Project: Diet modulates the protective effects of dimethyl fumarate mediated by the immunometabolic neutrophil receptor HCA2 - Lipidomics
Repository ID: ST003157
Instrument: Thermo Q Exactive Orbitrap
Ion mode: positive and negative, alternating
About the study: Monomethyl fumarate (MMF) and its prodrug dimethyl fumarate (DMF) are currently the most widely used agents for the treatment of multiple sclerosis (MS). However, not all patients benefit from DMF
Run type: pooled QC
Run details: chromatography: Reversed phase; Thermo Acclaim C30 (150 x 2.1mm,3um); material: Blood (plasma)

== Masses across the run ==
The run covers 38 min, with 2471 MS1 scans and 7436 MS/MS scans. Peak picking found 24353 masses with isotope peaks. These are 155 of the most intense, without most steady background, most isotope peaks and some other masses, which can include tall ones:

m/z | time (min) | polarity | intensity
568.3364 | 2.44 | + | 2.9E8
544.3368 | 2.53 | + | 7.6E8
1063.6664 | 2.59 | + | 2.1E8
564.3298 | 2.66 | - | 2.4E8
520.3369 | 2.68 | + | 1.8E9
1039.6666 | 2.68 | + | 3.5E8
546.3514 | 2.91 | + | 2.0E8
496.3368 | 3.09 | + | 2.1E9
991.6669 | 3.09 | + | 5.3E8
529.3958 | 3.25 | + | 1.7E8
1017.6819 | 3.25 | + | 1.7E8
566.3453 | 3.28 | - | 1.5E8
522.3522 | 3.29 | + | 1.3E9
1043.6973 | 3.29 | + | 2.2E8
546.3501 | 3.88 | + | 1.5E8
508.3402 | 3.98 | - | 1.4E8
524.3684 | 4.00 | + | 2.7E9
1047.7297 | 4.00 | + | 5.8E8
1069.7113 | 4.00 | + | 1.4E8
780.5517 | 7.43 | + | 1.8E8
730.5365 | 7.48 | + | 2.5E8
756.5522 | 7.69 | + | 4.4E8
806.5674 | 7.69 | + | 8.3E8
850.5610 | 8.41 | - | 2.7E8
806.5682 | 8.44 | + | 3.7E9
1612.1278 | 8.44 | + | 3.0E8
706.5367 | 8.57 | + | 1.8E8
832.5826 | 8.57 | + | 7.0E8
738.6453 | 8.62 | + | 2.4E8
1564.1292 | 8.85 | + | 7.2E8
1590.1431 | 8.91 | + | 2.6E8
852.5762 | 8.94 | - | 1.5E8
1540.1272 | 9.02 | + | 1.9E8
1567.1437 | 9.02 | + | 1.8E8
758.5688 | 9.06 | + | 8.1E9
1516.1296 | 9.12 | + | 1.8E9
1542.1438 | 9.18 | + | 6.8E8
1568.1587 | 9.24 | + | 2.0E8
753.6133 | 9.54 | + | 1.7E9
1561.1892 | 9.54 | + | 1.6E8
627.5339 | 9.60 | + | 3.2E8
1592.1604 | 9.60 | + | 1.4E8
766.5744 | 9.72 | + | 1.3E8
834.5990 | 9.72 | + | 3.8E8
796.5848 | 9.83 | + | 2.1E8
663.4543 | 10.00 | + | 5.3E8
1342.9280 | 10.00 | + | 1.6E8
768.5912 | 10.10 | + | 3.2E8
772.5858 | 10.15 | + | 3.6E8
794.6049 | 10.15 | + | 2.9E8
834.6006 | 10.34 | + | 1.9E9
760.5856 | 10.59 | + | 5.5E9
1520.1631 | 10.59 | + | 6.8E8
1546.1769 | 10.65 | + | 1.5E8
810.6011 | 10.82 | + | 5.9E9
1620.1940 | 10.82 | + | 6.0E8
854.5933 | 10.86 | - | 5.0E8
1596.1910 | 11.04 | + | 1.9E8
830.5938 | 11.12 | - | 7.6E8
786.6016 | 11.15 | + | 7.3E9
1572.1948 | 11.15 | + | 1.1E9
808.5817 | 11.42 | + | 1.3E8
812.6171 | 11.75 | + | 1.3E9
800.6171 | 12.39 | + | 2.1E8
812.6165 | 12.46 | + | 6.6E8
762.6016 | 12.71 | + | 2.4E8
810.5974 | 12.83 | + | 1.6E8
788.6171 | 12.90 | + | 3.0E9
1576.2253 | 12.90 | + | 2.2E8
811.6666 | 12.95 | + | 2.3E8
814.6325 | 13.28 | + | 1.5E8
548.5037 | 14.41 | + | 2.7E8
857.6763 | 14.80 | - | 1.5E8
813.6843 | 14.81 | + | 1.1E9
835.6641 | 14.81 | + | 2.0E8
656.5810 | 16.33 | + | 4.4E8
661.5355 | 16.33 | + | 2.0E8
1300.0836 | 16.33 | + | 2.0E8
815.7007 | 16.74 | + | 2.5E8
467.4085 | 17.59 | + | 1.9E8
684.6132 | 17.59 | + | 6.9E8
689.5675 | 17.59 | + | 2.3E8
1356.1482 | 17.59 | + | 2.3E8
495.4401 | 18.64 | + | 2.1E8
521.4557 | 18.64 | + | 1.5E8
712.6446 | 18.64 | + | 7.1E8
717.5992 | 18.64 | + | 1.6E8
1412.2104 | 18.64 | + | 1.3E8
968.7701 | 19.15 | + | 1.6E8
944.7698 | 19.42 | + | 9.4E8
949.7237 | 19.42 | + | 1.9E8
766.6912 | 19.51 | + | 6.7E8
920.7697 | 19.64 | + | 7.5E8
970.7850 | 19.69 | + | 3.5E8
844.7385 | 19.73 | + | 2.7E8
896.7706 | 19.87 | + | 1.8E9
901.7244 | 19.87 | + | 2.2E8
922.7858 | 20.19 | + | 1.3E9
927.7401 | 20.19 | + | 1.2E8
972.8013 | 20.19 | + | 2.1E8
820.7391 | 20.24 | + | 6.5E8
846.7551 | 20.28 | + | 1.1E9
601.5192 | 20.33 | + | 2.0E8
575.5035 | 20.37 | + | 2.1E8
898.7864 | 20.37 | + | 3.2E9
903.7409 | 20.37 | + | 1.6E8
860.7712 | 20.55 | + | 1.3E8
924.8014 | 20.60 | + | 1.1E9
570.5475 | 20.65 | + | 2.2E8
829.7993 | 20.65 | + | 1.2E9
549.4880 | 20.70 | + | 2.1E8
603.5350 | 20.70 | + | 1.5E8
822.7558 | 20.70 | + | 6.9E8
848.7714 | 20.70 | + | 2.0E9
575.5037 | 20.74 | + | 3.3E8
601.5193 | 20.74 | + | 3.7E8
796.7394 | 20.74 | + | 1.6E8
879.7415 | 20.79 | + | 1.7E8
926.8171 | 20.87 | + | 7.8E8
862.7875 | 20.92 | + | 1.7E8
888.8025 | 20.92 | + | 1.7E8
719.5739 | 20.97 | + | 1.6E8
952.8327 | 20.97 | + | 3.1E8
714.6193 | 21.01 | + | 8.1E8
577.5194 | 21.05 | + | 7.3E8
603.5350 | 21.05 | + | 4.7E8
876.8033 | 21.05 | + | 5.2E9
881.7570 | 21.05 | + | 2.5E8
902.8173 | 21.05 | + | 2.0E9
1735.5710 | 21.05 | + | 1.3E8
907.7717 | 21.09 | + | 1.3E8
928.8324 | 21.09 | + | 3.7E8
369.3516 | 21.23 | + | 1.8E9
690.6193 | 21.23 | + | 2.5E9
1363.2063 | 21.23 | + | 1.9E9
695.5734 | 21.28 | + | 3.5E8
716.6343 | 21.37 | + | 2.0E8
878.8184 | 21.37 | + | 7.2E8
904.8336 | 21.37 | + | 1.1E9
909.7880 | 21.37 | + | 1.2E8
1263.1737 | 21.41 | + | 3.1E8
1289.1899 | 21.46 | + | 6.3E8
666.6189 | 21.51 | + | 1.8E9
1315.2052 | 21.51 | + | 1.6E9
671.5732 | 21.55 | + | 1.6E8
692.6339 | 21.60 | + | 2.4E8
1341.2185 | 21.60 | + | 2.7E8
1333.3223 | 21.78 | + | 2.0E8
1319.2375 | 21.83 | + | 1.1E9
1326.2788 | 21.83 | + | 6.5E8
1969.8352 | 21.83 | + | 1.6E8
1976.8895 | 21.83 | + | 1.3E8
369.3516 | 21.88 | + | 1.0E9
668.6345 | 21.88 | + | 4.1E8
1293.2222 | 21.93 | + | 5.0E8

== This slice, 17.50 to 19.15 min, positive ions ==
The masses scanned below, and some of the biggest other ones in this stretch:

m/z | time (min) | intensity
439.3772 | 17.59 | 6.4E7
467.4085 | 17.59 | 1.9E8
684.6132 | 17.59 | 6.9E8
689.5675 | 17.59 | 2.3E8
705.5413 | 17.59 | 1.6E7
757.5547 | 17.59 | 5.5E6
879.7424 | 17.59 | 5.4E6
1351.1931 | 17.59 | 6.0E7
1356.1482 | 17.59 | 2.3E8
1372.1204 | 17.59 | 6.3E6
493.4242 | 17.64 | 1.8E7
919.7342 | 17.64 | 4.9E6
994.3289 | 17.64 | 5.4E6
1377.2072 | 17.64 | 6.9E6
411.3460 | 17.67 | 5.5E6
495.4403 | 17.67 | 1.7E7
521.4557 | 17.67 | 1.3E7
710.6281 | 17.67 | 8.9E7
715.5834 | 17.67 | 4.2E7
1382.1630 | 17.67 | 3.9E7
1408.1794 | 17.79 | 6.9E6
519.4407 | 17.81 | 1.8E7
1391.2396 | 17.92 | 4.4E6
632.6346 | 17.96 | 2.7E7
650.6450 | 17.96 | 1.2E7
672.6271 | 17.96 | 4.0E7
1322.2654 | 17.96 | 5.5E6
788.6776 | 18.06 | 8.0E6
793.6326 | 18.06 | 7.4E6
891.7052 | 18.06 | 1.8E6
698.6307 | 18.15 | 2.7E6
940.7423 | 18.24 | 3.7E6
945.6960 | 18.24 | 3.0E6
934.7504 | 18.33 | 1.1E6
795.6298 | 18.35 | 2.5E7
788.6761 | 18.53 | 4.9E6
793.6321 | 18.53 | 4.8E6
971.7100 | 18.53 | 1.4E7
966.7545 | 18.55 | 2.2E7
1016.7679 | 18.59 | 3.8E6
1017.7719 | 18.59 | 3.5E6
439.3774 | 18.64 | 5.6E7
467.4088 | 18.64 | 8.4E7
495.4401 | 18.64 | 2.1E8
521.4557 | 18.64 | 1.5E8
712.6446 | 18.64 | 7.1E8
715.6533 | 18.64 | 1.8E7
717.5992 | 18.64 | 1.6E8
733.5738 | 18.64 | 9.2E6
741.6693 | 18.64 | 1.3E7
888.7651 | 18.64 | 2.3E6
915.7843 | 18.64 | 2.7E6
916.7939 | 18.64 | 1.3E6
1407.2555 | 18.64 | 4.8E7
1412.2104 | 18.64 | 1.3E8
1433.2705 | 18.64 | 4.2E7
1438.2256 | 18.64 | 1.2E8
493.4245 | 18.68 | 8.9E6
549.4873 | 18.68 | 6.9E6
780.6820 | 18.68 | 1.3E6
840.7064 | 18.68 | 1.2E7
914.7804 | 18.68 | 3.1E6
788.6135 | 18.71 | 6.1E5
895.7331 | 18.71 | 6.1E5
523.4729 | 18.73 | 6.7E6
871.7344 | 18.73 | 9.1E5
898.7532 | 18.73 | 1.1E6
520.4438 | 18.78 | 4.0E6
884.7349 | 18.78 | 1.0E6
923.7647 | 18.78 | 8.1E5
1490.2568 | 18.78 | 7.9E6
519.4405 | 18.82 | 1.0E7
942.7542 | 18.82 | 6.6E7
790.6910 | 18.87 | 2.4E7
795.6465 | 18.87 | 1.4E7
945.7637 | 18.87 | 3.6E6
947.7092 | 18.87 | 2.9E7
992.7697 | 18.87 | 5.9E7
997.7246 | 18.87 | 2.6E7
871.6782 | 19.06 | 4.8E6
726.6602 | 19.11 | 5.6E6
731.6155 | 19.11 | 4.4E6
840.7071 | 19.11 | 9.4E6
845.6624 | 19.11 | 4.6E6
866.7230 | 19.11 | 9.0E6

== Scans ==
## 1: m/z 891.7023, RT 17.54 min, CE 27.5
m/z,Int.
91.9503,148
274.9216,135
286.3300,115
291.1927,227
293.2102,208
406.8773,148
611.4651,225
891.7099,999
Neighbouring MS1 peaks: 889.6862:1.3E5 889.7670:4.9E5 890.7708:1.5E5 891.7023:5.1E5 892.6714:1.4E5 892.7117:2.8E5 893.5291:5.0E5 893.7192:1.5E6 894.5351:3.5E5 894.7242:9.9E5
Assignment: Ion formula probably C55H96NaO7+.
Peaks: 291.1927 C16H28NaO3+; 891.7099 C55H96NaO7+ precursor

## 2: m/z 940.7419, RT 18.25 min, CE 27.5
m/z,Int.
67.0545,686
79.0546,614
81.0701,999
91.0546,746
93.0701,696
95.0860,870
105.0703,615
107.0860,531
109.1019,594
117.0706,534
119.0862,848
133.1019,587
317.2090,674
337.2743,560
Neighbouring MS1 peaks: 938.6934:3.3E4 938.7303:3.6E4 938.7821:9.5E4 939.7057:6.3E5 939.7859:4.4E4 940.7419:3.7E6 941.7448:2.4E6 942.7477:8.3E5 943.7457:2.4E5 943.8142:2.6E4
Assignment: The ion is C61H98NO6+. Likely class: Glycerolipids.
Peaks: 67.0545 C5H7+; 79.0546 C6H7+; 81.0701 C6H9+; 91.0546 C7H7+; 93.0701 C7H9+; 95.0860 C7H11+; 105.0703 C8H9+; 107.0860 C8H11+; 109.1019 C8H13+; 117.0706 C9H9+; 119.0862 C9H11+; 133.1019 C10H13+; 337.2743 C21H37O3+

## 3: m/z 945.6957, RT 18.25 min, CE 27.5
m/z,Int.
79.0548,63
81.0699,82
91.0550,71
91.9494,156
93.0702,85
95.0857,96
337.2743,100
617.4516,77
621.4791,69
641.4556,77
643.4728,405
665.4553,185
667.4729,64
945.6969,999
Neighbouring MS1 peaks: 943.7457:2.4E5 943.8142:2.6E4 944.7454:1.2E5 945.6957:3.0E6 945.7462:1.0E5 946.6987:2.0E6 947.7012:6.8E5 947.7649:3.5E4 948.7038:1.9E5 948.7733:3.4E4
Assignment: Ion formula probably C61H94NaO6+.
Peaks: 79.0548 C6H7+; 81.0699 C6H9+; 91.0550 C7H7+; 93.0702 C7H9+; 95.0857 C7H11+; 945.6969 C61H94NaO6+ precursor

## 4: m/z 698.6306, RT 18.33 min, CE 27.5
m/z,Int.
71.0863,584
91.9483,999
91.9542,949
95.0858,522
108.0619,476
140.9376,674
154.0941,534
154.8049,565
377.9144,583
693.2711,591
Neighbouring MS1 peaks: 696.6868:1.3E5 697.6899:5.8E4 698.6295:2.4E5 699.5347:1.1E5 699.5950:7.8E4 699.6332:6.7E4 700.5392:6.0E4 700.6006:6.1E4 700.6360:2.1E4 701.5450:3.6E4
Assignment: The ion is C42H84NO6+. This scan alone may not settle the call. Much of the strong signal is not assigned to this ion.

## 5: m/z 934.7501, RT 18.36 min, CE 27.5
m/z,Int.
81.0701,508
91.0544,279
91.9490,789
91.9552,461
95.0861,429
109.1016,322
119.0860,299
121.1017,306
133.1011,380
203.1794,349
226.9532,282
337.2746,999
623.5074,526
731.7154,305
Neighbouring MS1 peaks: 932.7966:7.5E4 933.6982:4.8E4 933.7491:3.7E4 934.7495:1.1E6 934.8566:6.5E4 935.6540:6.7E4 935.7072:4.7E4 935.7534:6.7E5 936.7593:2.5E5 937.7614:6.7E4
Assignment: The ion is C57H101NNaO7+. This ion alone may not settle the call.
Peaks: 81.0701 C6H9+; 91.0544 C7H7+; 95.0861 C7H11+; 109.1016 C8H13+; 119.0860 C9H11+; 121.1017 C9H13+; 133.1011 C10H13+; 203.1794 C15H23+

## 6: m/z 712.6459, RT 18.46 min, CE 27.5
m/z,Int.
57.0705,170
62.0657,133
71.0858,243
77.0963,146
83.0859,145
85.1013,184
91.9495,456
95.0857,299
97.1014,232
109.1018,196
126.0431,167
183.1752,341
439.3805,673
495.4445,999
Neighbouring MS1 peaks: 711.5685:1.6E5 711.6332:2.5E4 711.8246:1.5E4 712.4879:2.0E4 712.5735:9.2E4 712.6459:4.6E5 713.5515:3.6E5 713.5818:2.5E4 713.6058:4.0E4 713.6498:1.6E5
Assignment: Level 3: TG 40:0 | C43H82O6 | [M+NH4]+.
Peaks: 57.0705 C4H9+; 71.0858 C5H11+; 83.0859 C6H11+; 85.1013 C6H13+; 95.0857 C7H11+; 97.1014 C7H13+; 109.1018 C8H13+; 183.1752 C12H23O+; 439.3805 C27H51O4+; 495.4445 C31H59O4+

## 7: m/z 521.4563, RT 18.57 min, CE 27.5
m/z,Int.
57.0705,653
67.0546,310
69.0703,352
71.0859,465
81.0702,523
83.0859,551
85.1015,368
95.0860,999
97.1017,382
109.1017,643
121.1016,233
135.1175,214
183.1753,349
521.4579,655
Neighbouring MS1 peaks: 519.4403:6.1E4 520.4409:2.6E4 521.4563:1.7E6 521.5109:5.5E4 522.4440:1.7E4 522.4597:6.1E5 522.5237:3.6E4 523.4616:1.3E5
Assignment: The ion is C33H61O4+. Likely class: Glycerolipids.
Peaks: 57.0705 C4H9+; 67.0546 C5H7+; 69.0703 C5H9+; 71.0859 C5H11+; 81.0702 C6H9+; 83.0859 C6H11+; 85.1015 C6H13+; 95.0860 C7H11+; 97.1017 C7H13+; 109.1017 C8H13+; 121.1016 C9H13+; 135.1175 C10H15+; 183.1753 C12H23O+; 521.4579 C33H61O4+ precursor

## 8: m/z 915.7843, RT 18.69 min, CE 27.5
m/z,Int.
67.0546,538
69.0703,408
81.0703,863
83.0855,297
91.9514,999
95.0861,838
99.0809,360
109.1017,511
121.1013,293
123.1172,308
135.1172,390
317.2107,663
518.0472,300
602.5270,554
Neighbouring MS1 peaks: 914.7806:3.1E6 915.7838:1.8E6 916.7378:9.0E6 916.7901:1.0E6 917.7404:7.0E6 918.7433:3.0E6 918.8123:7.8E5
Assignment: The ion is C57H104NO7+. What was isolated is the M+1 isotope of that ion.

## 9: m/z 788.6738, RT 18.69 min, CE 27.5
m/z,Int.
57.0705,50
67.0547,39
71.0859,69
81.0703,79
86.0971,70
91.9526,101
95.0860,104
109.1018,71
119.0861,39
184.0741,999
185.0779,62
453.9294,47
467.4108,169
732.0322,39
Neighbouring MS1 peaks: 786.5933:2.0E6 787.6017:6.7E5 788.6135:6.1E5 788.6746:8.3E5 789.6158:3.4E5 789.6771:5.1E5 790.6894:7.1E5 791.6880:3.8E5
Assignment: Fragments with one fitting formula: 109.1018 C8H13+, 95.0860 C7H11+, 86.0971 C5H12N+, 81.0703 C6H9+, 71.0859 C5H11+, 57.0705 C4H9+.

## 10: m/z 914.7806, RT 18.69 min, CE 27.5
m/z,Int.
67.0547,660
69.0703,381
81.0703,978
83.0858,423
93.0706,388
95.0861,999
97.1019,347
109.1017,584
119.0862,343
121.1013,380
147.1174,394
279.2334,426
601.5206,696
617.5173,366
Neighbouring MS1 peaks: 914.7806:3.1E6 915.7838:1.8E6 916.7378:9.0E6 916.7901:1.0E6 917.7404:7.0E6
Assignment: Likely formula C57H100O7 ([M+NH4]+, ion C57H104NO7+).
Peaks: 67.0547 C5H7+; 69.0703 C5H9+; 81.0703 C6H9+; 83.0858 C6H11+; 93.0706 C7H9+; 95.0861 C7H11+; 97.1019 C7H13+; 109.1017 C8H13+; 119.0862 C9H11+; 121.1013 C9H13+; 147.1174 C11H15+; 279.2334 C18H31O2+; 601.5206 C39H69O4+; 617.5173 C39H69O5+

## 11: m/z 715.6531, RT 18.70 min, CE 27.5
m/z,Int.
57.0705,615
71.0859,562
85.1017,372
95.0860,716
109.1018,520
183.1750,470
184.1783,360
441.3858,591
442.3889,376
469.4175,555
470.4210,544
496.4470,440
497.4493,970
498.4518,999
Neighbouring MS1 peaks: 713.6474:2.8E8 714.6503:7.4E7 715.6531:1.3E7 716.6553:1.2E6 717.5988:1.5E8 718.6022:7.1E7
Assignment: Fragments with one fitting formula: 109.1018 C8H13+, 95.0860 C7H11+, 85.1017 C6H13+, 71.0859 C5H11+, 57.0705 C4H9+.

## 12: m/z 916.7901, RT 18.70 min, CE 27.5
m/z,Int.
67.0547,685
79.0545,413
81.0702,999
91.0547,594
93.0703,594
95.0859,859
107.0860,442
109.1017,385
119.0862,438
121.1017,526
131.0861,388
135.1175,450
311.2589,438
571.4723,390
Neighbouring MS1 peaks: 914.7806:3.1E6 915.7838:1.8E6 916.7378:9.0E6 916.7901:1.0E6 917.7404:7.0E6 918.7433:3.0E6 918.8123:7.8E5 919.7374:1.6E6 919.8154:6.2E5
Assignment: Likely formula C57H102O7 ([M+NH4]+, ion C57H106NO7+). The spectrum may be mixed.
Peaks: 67.0547 C5H7+; 79.0545 C6H7+; 81.0702 C6H9+; 91.0547 C7H7+; 93.0703 C7H9+; 95.0859 C7H11+; 107.0860 C8H11+; 109.1017 C8H13+; 119.0862 C9H11+; 121.1017 C9H13+; 131.0861 C10H11+; 135.1175 C10H15+; 311.2589 C19H35O3+; 571.4723 C37H63O4+

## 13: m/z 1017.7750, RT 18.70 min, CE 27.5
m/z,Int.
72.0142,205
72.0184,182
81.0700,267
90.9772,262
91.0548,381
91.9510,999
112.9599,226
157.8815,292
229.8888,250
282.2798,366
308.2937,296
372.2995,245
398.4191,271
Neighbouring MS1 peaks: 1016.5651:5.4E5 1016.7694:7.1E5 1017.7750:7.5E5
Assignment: Ion formula probably C67H102NO6+. What was isolated is the M+1 isotope of that ion.

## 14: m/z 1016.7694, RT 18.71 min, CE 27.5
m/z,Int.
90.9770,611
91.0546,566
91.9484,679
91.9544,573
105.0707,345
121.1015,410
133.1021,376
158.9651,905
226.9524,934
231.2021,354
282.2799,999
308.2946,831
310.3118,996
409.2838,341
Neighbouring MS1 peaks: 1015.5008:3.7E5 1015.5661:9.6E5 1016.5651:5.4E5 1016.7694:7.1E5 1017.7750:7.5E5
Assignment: The ion is C67H102NO6+. Likely class: Glycerolipids. This scan alone may not settle the call.
Peaks: 91.0546 C7H7+; 105.0707 C8H9+; 121.1015 C9H13+; 133.1021 C10H13+; 282.2799 C18H36NO+; 308.2946 C20H38NO+; 310.3118 C20H40NO+; 409.2838 C23H39NO5+•

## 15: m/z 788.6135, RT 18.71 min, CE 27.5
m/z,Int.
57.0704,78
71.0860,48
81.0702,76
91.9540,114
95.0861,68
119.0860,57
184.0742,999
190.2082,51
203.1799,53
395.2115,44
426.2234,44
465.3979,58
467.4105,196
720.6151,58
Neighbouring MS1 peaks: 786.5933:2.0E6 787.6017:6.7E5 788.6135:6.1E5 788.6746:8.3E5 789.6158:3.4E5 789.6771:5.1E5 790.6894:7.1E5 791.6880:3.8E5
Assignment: Ion formula probably C44H87NO8P+. The spectrum may be mixed.
Peaks: 57.0704 C4H9+; 71.0860 C5H11+; 81.0702 C6H9+; 95.0861 C7H11+; 119.0860 C9H11+; 184.0742 C5H15NO4P+; 203.1799 C15H23+; 465.3979 C29H53O4+; 467.4105 C29H55O4+

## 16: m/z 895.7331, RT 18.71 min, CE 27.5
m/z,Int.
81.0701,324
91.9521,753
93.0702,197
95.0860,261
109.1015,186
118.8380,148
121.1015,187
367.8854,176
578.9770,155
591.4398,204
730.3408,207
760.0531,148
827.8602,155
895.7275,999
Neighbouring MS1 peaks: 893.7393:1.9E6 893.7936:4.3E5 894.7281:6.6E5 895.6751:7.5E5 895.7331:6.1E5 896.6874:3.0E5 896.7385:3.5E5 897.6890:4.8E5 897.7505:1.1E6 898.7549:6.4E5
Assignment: Fragments with one fitting formula: 121.1015 C9H13+, 109.1015 C8H13+, 95.0860 C7H11+, 93.0702 C7H9+, 81.0701 C6H9+. The spectrum may be mixed.

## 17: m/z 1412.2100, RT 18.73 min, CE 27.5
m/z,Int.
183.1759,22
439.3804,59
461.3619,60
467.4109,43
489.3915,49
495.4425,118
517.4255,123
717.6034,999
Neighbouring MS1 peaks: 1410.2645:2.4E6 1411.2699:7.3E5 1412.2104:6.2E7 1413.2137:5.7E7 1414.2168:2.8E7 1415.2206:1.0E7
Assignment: This mass peaks at the same time as that of scan 6, and the two masses fit one molecule, C43H82O6, as [M+NH4]+ there and [2M+Na]+ here. That would make the ion C86H164NaO12+.

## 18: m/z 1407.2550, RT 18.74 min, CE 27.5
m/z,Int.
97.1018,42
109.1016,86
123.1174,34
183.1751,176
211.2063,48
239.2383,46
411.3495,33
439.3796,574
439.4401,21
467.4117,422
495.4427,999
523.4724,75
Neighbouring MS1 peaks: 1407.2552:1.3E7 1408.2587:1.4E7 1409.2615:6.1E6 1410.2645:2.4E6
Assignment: This mass peaks at the same time as that of scan 6, and the two masses fit one molecule, C43H82O6, as [M+NH4]+ there and [2M+NH4]+ here. The ion is then C86H168NO12+.
Peaks: 97.1018 C7H13+; 109.1016 C8H13+; 183.1751 C12H23O+; 211.2063 C14H27O+; 239.2383 C16H31O+; 439.3796 C27H51O4+; 467.4117 C29H55O4+; 495.4427 C31H59O4+

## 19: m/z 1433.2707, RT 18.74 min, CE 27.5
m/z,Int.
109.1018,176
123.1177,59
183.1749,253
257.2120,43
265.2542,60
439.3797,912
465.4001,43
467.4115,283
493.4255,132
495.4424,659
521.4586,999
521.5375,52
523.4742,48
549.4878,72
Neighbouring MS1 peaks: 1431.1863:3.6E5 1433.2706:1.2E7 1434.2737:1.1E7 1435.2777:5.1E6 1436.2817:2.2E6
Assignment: Fragments with one fitting formula: 123.1177 C9H15+, 109.1018 C8H13+.

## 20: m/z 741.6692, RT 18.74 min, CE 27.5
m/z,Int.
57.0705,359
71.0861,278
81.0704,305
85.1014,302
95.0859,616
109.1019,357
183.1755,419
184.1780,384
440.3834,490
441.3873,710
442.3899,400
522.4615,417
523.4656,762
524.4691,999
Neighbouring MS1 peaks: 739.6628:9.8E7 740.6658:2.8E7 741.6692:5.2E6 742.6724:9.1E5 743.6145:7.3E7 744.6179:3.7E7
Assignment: Fragments with one fitting formula: 109.1019 C8H13+, 95.0859 C7H11+, 85.1014 C6H13+, 81.0704 C6H9+, 71.0861 C5H11+, 57.0705 C4H9+.

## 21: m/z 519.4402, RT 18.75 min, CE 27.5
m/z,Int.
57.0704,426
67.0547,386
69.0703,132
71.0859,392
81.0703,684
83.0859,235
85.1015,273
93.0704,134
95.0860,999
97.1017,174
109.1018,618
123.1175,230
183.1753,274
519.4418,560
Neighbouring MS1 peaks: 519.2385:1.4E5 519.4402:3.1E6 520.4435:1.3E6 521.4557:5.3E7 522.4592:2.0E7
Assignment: Ion formula probably C33H59O4+.
Peaks: 57.0704 C4H9+; 67.0547 C5H7+; 69.0703 C5H9+; 71.0859 C5H11+; 81.0703 C6H9+; 83.0859 C6H11+; 85.1015 C6H13+; 93.0704 C7H9+; 95.0860 C7H11+; 97.1017 C7H13+; 109.1018 C8H13+; 123.1175 C9H15+; 183.1753 C12H23O+; 519.4418 C33H59O4+ precursor

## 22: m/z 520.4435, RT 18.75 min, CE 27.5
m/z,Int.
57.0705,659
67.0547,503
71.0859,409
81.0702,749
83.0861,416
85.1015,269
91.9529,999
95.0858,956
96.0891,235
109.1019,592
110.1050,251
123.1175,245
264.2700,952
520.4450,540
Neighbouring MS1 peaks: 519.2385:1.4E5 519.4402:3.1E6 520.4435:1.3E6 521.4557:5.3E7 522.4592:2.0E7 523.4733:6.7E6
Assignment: Ion formula probably C33H59O4+. What was isolated is the M+1 isotope of that ion.

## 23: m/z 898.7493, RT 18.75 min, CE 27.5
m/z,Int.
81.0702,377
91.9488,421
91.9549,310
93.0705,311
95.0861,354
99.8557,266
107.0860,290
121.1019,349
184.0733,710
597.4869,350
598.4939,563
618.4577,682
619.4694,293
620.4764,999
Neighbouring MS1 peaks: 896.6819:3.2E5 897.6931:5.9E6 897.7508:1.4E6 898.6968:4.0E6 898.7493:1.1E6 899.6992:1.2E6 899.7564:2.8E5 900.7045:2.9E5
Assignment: Fragments with one fitting formula: 121.1019 C9H13+, 107.0860 C8H11+, 95.0861 C7H11+, 93.0705 C7H9+, 81.0702 C6H9+. The spectrum may be mixed.

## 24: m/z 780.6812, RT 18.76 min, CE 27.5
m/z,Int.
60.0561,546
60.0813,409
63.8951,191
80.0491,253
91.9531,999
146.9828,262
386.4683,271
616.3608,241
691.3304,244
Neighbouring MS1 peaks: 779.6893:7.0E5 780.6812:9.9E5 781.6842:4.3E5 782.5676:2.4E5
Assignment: Fragments with one fitting formula: 80.0491 C5H6N+, 60.0813 C3H10N+.

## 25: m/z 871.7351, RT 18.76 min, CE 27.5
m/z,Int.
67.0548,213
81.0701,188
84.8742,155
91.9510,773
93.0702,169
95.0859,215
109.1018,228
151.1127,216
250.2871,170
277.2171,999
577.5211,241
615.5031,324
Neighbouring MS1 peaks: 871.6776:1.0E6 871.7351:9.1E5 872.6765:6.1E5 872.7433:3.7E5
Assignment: Likely formula C53H100O7 ([M+Na]+, ion C53H100NaO7+). This scan alone may not settle the call. The spectrum may be mixed.
Peaks: 67.0548 C5H7+; 81.0701 C6H9+; 93.0702 C7H9+; 95.0859 C7H11+; 109.1018 C8H13+; 151.1127 C10H15O+; 277.2171 C18H29O2+

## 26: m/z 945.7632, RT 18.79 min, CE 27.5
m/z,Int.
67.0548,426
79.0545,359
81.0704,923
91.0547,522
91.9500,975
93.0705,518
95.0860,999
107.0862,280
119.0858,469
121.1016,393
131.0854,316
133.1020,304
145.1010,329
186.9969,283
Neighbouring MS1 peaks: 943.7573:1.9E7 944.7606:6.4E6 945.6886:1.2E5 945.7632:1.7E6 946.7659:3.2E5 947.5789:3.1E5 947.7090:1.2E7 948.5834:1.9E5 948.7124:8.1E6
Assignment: Ion formula probably C60H101N2O6+. This ion alone may not settle the call.
Peaks: 67.0548 C5H7+; 79.0545 C6H7+; 81.0704 C6H9+; 91.0547 C7H7+; 93.0705 C7H9+; 95.0860 C7H11+; 107.0862 C8H11+; 119.0858 C9H11+; 121.1016 C9H13+; 131.0854 C10H11+; 133.1020 C10H13+; 145.1010 C11H13+

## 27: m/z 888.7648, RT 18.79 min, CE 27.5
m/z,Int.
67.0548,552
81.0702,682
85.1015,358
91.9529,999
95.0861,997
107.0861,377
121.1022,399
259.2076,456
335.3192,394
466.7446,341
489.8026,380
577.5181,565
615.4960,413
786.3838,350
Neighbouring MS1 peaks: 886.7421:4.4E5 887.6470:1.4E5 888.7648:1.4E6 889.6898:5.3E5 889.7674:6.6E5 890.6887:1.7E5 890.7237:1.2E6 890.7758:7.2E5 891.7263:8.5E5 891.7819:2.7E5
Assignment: The ion is C55H102NO7+. Likely class: Glycerolipids. This scan alone may not settle the call.
Peaks: 67.0548 C5H7+; 81.0702 C6H9+; 85.1015 C6H13+; 95.0861 C7H11+; 107.0861 C8H11+; 121.1022 C9H13+; 259.2076 C18H27O+; 577.5181 C37H69O4+

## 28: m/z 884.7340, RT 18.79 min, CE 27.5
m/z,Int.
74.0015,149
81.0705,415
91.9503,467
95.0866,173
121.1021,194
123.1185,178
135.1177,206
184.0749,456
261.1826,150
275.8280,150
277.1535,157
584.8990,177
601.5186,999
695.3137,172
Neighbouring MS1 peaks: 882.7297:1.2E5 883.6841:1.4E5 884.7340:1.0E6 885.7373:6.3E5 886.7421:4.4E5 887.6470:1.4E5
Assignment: Fragments with one fitting formula: 135.1177 C10H15+, 121.1021 C9H13+, 95.0866 C7H11+, 81.0705 C6H9+.

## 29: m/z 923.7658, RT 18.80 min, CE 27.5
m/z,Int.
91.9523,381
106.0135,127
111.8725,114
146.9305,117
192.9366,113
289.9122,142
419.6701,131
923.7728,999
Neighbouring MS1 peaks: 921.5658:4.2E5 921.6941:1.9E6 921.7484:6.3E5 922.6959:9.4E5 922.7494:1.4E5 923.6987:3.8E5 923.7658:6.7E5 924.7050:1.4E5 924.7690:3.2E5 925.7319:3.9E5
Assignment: Ion formula probably C57H104NaO7+. This ion alone may not settle the call. Much of the strong signal is not assigned to this ion.

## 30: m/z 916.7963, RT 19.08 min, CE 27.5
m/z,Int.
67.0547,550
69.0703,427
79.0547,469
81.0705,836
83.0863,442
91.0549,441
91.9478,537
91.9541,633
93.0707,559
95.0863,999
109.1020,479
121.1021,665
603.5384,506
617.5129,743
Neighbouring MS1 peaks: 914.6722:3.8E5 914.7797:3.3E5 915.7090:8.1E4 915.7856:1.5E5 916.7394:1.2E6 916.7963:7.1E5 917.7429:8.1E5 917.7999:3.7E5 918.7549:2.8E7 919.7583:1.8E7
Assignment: Ion formula probably C57H106NO7+. The spectrum may be mixed.
Peaks: 67.0547 C5H7+; 69.0703 C5H9+; 79.0547 C6H7+; 81.0705 C6H9+; 83.0863 C6H11+; 91.0549 C7H7+; 93.0707 C7H9+; 95.0863 C7H11+; 109.1020 C8H13+; 121.1021 C9H13+; 603.5384 C39H71O4+; 617.5129 C39H69O5+

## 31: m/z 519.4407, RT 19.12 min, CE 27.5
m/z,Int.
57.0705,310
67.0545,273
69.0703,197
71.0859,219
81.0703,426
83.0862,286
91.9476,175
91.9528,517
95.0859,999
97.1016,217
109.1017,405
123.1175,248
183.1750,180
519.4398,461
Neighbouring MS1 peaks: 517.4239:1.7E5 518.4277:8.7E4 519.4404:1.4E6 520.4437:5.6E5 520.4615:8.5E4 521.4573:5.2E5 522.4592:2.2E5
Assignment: Likely formula C33H62O6 ([M+H-2H2O]+, ion C33H59O4+). Likely class: Glycerolipids.
Peaks: 57.0705 C4H9+; 67.0545 C5H7+; 69.0703 C5H9+; 71.0859 C5H11+; 81.0703 C6H9+; 83.0862 C6H11+; 95.0859 C7H11+; 97.1016 C7H13+; 109.1017 C8H13+; 123.1175 C9H15+; 183.1750 C12H23O+; 519.4398 C33H59O4+ precursor

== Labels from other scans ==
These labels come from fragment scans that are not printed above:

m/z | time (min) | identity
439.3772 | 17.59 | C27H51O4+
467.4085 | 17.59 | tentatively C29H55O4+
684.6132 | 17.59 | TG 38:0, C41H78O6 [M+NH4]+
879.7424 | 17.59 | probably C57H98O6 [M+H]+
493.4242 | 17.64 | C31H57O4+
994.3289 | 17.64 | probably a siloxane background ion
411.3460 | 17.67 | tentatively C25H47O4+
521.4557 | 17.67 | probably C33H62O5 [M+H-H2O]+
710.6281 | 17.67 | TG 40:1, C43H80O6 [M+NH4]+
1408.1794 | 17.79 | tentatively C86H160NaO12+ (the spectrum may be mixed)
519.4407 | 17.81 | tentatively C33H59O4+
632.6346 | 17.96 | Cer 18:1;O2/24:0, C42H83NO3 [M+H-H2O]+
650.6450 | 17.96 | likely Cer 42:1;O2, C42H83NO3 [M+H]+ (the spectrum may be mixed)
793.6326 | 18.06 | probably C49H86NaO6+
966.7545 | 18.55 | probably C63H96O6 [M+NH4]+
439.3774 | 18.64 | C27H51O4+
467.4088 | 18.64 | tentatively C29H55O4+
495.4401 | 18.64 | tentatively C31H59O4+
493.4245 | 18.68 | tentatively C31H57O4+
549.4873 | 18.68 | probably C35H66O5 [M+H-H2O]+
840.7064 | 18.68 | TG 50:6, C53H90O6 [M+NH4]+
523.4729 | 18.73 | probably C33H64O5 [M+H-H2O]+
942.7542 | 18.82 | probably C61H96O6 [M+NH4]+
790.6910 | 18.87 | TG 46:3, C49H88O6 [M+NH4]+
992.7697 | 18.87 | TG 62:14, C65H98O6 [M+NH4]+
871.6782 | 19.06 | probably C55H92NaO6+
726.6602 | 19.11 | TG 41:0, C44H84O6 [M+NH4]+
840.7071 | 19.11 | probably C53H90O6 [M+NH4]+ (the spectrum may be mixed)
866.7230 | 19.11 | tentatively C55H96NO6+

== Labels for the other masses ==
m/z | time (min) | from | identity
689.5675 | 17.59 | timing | probably [M+Na]+ of the molecule that gives 684.6132 (TG 38:0)
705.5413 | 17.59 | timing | probably [M+K]+ of the molecule that gives 684.6132 (TG 38:0)
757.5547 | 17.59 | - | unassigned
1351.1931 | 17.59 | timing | probably [2M+NH4]+ of the molecule that gives 684.6132 (TG 38:0)
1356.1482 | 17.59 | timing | probably [2M+Na]+ of the molecule that gives 684.6132 (TG 38:0)
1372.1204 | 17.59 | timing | probably [2M+K]+ of the molecule that gives 684.6132 (TG 38:0)
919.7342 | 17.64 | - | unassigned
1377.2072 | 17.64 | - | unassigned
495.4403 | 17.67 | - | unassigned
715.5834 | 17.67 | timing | probably [M+Na]+ of the molecule that gives 710.6281 (TG 40:1)
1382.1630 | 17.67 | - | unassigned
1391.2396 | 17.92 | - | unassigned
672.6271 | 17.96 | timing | probably [M+Na]+ of the molecule that gives 650.6450 (likely Cer 42:1;O2)
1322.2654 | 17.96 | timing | probably [2M+Na]+ of the molecule that gives 650.6450 (likely Cer 42:1;O2)
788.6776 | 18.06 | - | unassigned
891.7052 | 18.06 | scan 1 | tentatively C55H96NaO7+
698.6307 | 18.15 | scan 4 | probably C42H84NO6+ (the spectrum may be mixed)
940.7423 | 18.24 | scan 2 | C61H98NO6+
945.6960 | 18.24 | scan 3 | tentatively C61H94NaO6+
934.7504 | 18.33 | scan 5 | probably C57H101NNaO7+
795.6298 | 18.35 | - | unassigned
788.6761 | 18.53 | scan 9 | unassigned
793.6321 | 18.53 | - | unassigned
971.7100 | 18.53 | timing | probably [M+Na]+ of the molecule that gives 966.7545 (C63H96O6)
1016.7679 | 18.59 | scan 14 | probably C67H102NO6+
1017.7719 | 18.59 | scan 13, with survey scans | probably an isotope peak of 1016.7679
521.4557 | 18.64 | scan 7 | C33H61O4+
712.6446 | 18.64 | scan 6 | TG 40:0, C43H82O6 [M+NH4]+
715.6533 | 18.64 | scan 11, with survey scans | probably an isotope peak of 712.6446
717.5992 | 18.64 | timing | probably [M+Na]+ of the molecule that gives 712.6446 (TG 40:0)
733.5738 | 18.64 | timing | probably [M+K]+ of the molecule that gives 712.6446 (TG 40:0)
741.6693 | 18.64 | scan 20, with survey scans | probably an isotope peak of 738.6597
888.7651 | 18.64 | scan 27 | probably C55H102NO7+
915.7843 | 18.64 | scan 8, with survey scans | probably an isotope peak of 914.7804
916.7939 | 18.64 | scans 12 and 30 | probably C57H102O7 [M+NH4]+ (the spectrum may be mixed)
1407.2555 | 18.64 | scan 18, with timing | probably [2M+NH4]+ of the molecule that gives 712.6446 (TG 40:0)
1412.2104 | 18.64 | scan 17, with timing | probably [2M+Na]+ of the molecule that gives 712.6446 (TG 40:0)
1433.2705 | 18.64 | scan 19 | unassigned
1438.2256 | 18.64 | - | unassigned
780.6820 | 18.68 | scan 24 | unassigned
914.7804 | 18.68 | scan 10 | probably C57H100O7 [M+NH4]+
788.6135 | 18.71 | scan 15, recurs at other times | tentatively C44H87NO8P+ (the spectrum may be mixed) (perhaps background, or a peak's tail)
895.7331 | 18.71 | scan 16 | unassigned
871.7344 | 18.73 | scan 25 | probably C53H100O7 [M+Na]+ (the spectrum may be mixed)
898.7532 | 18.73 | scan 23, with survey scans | probably an isotope peak of 897.7502
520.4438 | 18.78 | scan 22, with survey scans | probably an isotope peak of 519.4405
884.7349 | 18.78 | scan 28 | unassigned
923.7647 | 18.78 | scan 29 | tentatively C57H104NaO7+ (the spectrum may be mixed)
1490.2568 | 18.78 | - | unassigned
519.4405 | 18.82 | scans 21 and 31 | probably C33H62O6 [M+H-2H2O]+
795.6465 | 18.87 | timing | probably [M+Na]+ of the molecule that gives 790.6910 (TG 46:3)
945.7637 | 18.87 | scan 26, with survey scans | probably an isotope peak of 942.7542, and not the ion that its scan alone suggests
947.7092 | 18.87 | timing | probably [M+Na]+ of the molecule that gives 942.7542 (C61H96O6)
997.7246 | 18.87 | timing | probably [M+Na]+ of the molecule that gives 992.7697 (TG 62:14)
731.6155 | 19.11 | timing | probably [M+Na]+ of the molecule that gives 726.6602 (TG 41:0)
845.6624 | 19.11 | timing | probably [M+Na]+ of the molecule that gives 840.7071 (C53H90O6)

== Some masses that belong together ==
- At 17.59 min, 6 masses probably come from one molecule, TG 38:0 (C41H78O6): 684.6132 [M+NH4]+, 689.5675 [M+Na]+, 705.5413 [M+K]+, 1356.1482 [2M+Na]+, 1351.1931 [2M+NH4]+ and 1372.1204 [2M+K]+.
- At 17.67 min, 2 masses probably come from one molecule, TG 40:1 (C43H80O6): 710.6281 [M+NH4]+ and 715.5834 [M+Na]+.
- At 17.96 min, 3 masses probably come from one molecule, likely Cer 42:1;O2 (C42H83NO3): 650.6450 [M+H]+, 672.6271 [M+Na]+ and 1322.2654 [2M+Na]+.
- At 18.55 min, 2 masses probably come from one molecule, C63H96O6: 966.7545 [M+NH4]+ and 971.7100 [M+Na]+.
- At 18.64 min, 5 masses probably come from one molecule, TG 40:0 (C43H82O6): 712.6446 [M+NH4]+, 717.5992 [M+Na]+, 733.5738 [M+K]+, 1412.2104 [2M+Na]+ and 1407.2555 [2M+NH4]+.
- At 18.82 min, 2 masses probably come from one molecule, C61H96O6: 942.7542 [M+NH4]+ and 947.7092 [M+Na]+.
- At 18.87 min, 2 masses probably come from one molecule, TG 62:14 (C65H98O6): 992.7697 [M+NH4]+ and 997.7246 [M+Na]+.
- At 18.87 min, 2 masses probably come from one molecule, TG 46:3 (C49H88O6): 790.6910 [M+NH4]+ and 795.6465 [M+Na]+.
- At 19.11 min, 2 masses probably come from one molecule, TG 41:0 (C44H84O6): 726.6602 [M+NH4]+ and 731.6155 [M+Na]+.
- At 19.11 min, 2 masses probably come from one molecule, C53H90O6: 840.7071 [M+NH4]+ and 845.6624 [M+Na]+.